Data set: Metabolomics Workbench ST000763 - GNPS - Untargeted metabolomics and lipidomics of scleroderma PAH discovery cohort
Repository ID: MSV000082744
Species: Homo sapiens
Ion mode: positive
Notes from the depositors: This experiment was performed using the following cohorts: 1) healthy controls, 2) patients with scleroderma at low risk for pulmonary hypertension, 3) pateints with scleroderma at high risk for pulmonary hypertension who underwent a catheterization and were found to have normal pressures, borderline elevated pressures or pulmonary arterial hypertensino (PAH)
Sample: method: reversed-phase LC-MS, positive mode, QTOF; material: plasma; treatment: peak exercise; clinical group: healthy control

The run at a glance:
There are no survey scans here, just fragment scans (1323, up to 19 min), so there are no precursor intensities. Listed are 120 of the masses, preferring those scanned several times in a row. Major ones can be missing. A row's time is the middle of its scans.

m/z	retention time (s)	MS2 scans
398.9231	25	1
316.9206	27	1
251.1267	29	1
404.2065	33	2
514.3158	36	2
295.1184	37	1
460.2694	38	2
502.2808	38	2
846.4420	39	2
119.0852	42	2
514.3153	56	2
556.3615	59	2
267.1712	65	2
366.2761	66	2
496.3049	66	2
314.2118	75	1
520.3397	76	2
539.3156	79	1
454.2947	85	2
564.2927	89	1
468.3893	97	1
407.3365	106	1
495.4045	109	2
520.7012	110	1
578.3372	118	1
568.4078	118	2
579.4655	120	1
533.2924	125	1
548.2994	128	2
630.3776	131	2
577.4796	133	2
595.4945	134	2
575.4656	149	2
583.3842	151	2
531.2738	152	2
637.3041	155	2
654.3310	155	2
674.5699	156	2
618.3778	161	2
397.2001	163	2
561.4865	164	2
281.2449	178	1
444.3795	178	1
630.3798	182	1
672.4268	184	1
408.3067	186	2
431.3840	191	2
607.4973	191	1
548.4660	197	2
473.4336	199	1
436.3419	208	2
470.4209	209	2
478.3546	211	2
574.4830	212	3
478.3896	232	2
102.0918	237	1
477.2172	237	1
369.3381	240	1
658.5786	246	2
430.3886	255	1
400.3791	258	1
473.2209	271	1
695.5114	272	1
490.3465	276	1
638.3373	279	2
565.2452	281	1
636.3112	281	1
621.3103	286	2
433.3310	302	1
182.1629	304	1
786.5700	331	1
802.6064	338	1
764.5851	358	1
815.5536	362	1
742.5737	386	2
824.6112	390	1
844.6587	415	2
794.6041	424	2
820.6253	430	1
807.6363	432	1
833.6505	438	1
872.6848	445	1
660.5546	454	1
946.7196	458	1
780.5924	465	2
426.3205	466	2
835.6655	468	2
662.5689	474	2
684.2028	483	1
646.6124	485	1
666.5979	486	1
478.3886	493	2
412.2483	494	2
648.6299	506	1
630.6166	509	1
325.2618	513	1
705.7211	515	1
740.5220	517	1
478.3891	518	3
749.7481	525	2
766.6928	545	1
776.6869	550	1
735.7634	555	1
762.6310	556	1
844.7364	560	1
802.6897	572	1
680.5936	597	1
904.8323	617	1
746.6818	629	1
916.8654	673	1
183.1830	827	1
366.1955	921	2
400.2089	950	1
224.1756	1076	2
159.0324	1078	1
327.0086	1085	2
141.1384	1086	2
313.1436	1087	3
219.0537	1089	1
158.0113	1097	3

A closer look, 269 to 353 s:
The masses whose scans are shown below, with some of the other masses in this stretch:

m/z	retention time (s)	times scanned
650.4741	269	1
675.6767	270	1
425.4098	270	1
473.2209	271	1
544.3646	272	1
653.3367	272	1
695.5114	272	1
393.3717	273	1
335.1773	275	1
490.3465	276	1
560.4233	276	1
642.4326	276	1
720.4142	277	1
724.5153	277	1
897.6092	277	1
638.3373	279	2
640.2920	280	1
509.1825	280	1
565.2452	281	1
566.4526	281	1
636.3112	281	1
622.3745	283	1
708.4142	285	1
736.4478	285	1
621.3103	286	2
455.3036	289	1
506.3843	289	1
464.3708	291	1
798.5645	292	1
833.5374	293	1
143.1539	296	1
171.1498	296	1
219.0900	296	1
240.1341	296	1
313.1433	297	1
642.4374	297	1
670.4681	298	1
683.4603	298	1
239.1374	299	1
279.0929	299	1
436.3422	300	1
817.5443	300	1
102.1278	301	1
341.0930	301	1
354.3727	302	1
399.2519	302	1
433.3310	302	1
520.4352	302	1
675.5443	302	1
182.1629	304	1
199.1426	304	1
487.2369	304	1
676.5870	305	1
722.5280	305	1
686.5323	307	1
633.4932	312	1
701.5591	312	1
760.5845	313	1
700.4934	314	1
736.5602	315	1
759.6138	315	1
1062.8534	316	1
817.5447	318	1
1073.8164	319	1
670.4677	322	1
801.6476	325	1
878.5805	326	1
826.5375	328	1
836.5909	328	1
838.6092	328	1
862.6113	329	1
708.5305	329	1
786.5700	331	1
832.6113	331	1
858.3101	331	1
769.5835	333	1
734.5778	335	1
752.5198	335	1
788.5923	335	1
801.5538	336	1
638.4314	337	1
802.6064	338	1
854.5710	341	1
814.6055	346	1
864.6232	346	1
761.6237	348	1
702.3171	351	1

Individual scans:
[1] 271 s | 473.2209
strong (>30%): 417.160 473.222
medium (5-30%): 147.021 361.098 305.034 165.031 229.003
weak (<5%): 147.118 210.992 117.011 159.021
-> Precursor loses C4H8 to 417.160. Candidate ion formulas, none certain: C23H39O6P2+, score 0.22.

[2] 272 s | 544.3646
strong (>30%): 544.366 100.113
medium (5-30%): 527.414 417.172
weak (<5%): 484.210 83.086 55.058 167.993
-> Small ions: 100.113 C6H14N+. Candidate ion formulas, none certain: C32H50NO6+, score 0.15.

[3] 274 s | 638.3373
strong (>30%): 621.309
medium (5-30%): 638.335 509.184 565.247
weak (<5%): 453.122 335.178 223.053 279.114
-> Tentative composition C33H54NO7P2+.
Chance of each structure for C33H50O7P2 [M+NH4]+: CC(C)(C)c1ccc(OP2OCC3(CO2)COP(=O)(Oc2ccc(C(C)(C)C)cc2C(C)(C)C)OC3)c(C(C)(C)C)c1: 39%; none of these: 61%
Assigned peaks: m/z 638.335 precursor; m/z 621.309 C33H51O7P2+ (NH3 lost); m/z 565.247 C29H43O7P2+ (C4H11N lost); m/z 509.184 C25H35O7P2+

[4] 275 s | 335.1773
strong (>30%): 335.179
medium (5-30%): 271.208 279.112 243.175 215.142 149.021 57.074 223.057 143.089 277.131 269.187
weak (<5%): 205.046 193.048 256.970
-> Tentative composition C19H28O3P+. Possibly formed in the source.

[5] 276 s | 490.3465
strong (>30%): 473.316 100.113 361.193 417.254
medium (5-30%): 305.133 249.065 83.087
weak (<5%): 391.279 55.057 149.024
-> Tentative composition C29H49NO3P+.
Assigned peaks: m/z 473.316 C29H46O3P+ (NH3 lost); m/z 417.254 C25H38O3P+ (C4H11N lost); m/z 361.193 C21H30O3P+

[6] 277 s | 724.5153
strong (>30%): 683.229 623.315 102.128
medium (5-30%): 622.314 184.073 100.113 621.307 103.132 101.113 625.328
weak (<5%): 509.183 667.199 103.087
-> Small ions: 102.128 C6H16N+, 100.113 C6H14N+.

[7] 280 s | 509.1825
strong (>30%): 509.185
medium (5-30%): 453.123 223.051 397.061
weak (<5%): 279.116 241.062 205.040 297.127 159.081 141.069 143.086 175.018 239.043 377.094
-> Reads as metal adduct ion.

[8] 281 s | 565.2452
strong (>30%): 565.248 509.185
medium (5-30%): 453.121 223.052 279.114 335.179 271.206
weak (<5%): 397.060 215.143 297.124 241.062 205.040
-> Tentative composition C29H43O7P2+.
Assigned peaks: m/z 565.248 precursor; m/z 509.185 C25H35O7P2+ (C4H8 lost); m/z 453.121 C21H27O7P2+; m/z 397.060 C17H19O7P2+; m/z 279.114 C15H20O3P+; m/z 271.206 C19H27O+; m/z 223.052 C11H12O3P+

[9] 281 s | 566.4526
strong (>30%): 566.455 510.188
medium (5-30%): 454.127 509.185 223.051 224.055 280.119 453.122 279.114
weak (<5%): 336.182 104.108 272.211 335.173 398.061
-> Tentative composition C30H65NO6P+.

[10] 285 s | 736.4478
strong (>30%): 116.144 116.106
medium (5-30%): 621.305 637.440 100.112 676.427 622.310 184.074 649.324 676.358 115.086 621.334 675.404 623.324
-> Precursor loses C2H4O2 to 676.427. Small ions: 116.144 C7H18N+, 115.086 C5H11N2O+, 100.112 C6H14N+.

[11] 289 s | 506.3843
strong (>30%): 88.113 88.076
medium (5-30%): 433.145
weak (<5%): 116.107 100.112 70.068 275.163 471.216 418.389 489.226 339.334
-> Candidate ion formulas, none certain: C30H52NO5+, score 0.65. Top candidate: [M+H]+ of C30H51NO5. If C30H52NO5+: assigned ions: 88.113 C5H14N+, 88.076 C4H10NO+.

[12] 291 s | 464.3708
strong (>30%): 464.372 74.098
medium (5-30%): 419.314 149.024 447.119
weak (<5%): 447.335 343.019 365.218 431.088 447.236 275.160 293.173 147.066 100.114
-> Tentative composition C28H50NO4+. A better scan would help confirm this.

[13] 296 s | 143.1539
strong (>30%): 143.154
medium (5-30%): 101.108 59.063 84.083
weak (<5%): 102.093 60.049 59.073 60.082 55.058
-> Ion C8H19N2+, likely [M+H]+ of C8H18N2; structure open.

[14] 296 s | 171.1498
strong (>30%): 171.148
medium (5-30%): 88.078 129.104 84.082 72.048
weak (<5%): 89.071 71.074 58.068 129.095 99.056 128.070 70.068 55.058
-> The ion is C9H19N2O+.

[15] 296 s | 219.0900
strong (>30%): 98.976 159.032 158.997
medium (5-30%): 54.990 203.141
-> Reads as metal adduct ion.

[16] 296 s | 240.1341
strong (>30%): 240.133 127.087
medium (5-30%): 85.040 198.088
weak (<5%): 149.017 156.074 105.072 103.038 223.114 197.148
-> Tentative composition C11H18N3O3+.
Assigned peaks: m/z 240.133 precursor; m/z 198.088 C8H12N3O3+ (C3H6 lost); m/z 127.087 C6H11N2O+; m/z 85.040 C3H5N2O+

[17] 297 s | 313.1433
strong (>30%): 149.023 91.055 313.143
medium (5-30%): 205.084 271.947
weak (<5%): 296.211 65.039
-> Likely Benzyl butyl phthalate, CCCCOC(=O)c1ccccc1C(=O)OCc1ccccc1 or a close isomer (C19H20O4, [M+H]+). Class: Benzene and substituted derivatives.
Chance of each structure for C19H20O4 [M+H]+: Benzyl butyl phthalate, CCCCOC(=O)c1ccccc1C(=O)OCc1ccccc1: 45%; none of these: 55%
Assigned peaks: m/z 313.143 precursor; m/z 149.023 C8H5O3+; m/z 91.055 C7H7+

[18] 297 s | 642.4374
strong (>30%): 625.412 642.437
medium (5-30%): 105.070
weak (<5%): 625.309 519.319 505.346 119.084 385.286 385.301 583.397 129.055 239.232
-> Tentative composition C38H60NO7+.
Chance of each structure for C38H56O7 [M+NH4]+: CCCCCCCCCCCCCCCC(=O)OCC(O)C1OC(c2ccc(C)cc2)OC2COC(c3ccc(C)cc3)OC21 (in silico): 10%; none of these: 90%
Assigned peaks: m/z 642.437 precursor; m/z 625.412 C38H57O7+ (NH3 lost); m/z 105.070 C8H9+

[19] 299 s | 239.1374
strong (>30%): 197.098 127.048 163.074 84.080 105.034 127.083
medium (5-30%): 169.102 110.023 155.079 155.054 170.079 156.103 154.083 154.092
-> Small ions: 156.103 C8H14NO2+, 84.080 C5H10N+.

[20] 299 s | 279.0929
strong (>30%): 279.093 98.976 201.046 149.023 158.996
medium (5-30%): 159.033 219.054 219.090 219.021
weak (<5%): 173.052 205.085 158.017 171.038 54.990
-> The ion is C18H16OP+. Some main peaks are unassigned, so the spectrum may be mixed.

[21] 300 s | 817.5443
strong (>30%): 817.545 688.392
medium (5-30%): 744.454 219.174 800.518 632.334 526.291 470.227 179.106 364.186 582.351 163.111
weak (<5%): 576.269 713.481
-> Tentative composition C48H73N4O7+. A better scan would help confirm this.
Assigned peaks: m/z 817.545 precursor; m/z 800.518 C48H70N3O7+ (NH3 lost); m/z 632.334 C36H46N3O7+; m/z 582.351 C33H48N3O6+; m/z 576.269 C32H38N3O7+; m/z 526.291 C29H40N3O6+; m/z 470.227 C25H32N3O6+; m/z 364.186 C18H26N3O5+; m/z 219.174 C15H23O+; m/z 163.111 C11H15O+

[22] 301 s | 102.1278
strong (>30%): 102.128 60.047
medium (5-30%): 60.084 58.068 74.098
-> Tentative composition C6H16N+.

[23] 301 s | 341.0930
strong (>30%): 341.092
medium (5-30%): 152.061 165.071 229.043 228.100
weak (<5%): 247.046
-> Ion C19H18O4P+, likely [M+H]+ of C19H17O4P; structure open.

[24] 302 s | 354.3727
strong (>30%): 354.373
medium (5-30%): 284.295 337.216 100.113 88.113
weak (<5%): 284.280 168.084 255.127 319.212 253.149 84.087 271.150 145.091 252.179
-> Tentative composition C23H48NO+.

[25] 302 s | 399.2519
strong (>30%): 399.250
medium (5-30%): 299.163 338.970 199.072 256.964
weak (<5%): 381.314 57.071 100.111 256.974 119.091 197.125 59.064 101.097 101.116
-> Tri(butoxyethyl)phosphate, CCCCOCCOP(=O)(OCCOCCCC)OCCOCCCC or a close isomer (C18H39O7P, [M+H]+).

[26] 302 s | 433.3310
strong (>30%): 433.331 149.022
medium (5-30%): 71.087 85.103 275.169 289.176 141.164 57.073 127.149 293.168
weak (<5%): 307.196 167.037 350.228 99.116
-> The ion is C27H45O4+. A better scan would help confirm this.

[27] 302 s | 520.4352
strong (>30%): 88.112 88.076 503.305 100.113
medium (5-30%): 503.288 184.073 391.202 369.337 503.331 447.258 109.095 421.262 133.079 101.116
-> Tentative composition C30H59NNaO4+. This ion alone may not settle the call.
Assigned peaks: m/z 369.337 C23H45O3+; m/z 100.113 C6H14N+; m/z 88.112 C5H14N+; m/z 88.076 C4H10NO+

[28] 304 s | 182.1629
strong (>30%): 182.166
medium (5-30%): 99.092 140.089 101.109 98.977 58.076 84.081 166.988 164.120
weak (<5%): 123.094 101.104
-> No annotation.

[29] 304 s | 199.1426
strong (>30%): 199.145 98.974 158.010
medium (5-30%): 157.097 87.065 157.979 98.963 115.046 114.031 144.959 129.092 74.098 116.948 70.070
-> Not annotated.

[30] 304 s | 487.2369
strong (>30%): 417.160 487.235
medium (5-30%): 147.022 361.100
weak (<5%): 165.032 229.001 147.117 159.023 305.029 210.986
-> Ion C24H41O6P2+, likely [M+H]+ of C24H40O6P2; structure open.
Chance of each structure for C24H40O6P2 [M+H]+: CC(C)(C)COP1OCC2(CO1)COP(Oc1ccc(C(C)(C)C)cc1C(C)(C)C)OC2 (in silico): 20%; none of these: 80%
Assigned peaks: m/z 487.235 precursor; m/z 417.160 C19H31O6P2+ (C5H10 lost)

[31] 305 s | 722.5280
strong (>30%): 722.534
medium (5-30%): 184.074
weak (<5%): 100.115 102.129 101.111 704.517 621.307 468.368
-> Ion C38H77NO9P+, likely [M+H]+ of C38H76NO9P; structure open.
Assigned peaks: m/z 722.534 precursor; m/z 184.074 C5H15NO4P+; m/z 102.129 C6H16N+

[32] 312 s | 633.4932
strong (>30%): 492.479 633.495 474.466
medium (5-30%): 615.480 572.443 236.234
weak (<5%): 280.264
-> A weak lead: PE-Cer 32:1;O2, C34H69N2O6P, [M+H]+. A better scan would help confirm this.
Assigned peaks: m/z 633.495 precursor; m/z 572.443 C32H63NO5P+ (C2H7NO lost); m/z 492.479 C32H62NO2+; m/z 474.466 C32H60NO+

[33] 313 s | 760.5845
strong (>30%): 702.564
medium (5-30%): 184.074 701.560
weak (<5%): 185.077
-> Tentative composition C42H83NO8P+. A better scan would help confirm this. Some main peaks are unassigned, so the spectrum may be mixed.

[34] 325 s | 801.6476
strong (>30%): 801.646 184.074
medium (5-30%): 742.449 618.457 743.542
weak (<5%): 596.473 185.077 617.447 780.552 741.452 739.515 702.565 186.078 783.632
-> Tentative composition C45H90N2O7P+. A better scan would help confirm this.

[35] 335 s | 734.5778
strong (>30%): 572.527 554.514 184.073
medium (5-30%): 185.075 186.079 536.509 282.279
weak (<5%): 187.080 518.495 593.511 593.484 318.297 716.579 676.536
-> Precursor loses C6H10O5 to 572.527, C6H12O6 to 554.514.

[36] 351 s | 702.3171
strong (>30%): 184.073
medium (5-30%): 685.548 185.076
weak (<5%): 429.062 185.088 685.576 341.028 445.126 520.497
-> Candidate ion formulas, none certain: C40H46F2N3O4S+, score 0.84. Top candidate: [M+H]+ of C40H45F2N3O4S.

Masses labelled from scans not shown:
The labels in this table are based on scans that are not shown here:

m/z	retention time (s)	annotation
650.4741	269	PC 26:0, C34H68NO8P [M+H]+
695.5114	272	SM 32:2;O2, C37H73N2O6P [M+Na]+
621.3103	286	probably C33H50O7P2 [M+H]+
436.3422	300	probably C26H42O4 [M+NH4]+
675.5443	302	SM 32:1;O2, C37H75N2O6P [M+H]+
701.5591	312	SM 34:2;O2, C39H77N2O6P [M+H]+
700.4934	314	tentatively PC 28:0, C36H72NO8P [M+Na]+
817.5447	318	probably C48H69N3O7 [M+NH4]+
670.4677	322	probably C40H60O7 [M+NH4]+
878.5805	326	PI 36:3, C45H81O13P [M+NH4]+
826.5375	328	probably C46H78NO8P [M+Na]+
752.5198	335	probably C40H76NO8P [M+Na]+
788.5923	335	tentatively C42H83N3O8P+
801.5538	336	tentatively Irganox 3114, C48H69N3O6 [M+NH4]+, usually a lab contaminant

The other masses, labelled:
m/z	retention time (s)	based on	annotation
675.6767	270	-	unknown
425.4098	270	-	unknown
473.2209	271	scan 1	unknown
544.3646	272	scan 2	unknown
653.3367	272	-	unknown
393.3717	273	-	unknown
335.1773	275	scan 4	tentatively C19H28O3P+
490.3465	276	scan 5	tentatively C29H49NO3P+
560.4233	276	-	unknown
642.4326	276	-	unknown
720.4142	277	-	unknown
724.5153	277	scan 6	unknown
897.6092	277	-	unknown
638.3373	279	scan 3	tentatively C33H54NO7P2+
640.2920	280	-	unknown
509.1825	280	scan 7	probably a metal adduct ion
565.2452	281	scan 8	tentatively C29H43O7P2+
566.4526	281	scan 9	tentatively C30H65NO6P+
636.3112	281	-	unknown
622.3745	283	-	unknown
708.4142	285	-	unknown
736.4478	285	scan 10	unknown
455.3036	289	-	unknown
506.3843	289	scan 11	unknown
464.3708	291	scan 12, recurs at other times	tentatively C28H50NO4+ (perhaps background, or a peak's tail)
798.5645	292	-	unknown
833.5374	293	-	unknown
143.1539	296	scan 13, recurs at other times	probably C8H18N2 [M+H]+ (perhaps background, or a peak's tail)
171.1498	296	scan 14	probably C9H19N2O+
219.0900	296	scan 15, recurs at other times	probably a metal adduct ion (perhaps background, or a peak's tail)
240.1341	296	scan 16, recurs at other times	tentatively C11H18N3O3+ (perhaps background, or a peak's tail)
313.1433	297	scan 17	likely Benzyl butyl phthalate or an isomer, C19H20O4 [M+H]+, usually a lab contaminant
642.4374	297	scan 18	tentatively C38H60NO7+
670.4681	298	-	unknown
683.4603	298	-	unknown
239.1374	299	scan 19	unknown
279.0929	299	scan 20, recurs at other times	probably C18H16OP+ (the spectrum may be mixed) (perhaps background, or a peak's tail)
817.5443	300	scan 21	tentatively C48H73N4O7+
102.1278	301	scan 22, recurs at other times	tentatively C6H16N+ (perhaps background, or a peak's tail)
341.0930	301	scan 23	probably C19H17O4P [M+H]+
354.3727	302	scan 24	tentatively C23H48NO+
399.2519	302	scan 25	likely Tri(butoxyethyl)phosphate or an isomer, C18H39O7P [M+H]+, usually a lab contaminant
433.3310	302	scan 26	probably C27H45O4+
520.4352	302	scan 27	tentatively C30H59NNaO4+
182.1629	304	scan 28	unknown
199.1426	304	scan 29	unknown
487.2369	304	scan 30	probably C24H40O6P2 [M+H]+
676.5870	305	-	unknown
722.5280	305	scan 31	probably C38H76NO9P [M+H]+
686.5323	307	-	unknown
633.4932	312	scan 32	tentatively PE-Cer 32:1;O2, C34H69N2O6P [M+H]+
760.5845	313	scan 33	tentatively C42H83NO8P+ (the spectrum may be mixed)
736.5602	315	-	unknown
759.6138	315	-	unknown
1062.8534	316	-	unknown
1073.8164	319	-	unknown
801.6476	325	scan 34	tentatively C45H90N2O7P+
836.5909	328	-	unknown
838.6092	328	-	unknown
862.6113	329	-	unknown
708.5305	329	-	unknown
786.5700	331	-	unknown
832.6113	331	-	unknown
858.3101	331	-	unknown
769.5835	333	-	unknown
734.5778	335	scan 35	unknown
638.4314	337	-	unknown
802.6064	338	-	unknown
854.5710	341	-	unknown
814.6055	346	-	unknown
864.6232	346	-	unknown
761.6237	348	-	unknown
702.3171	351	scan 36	unknown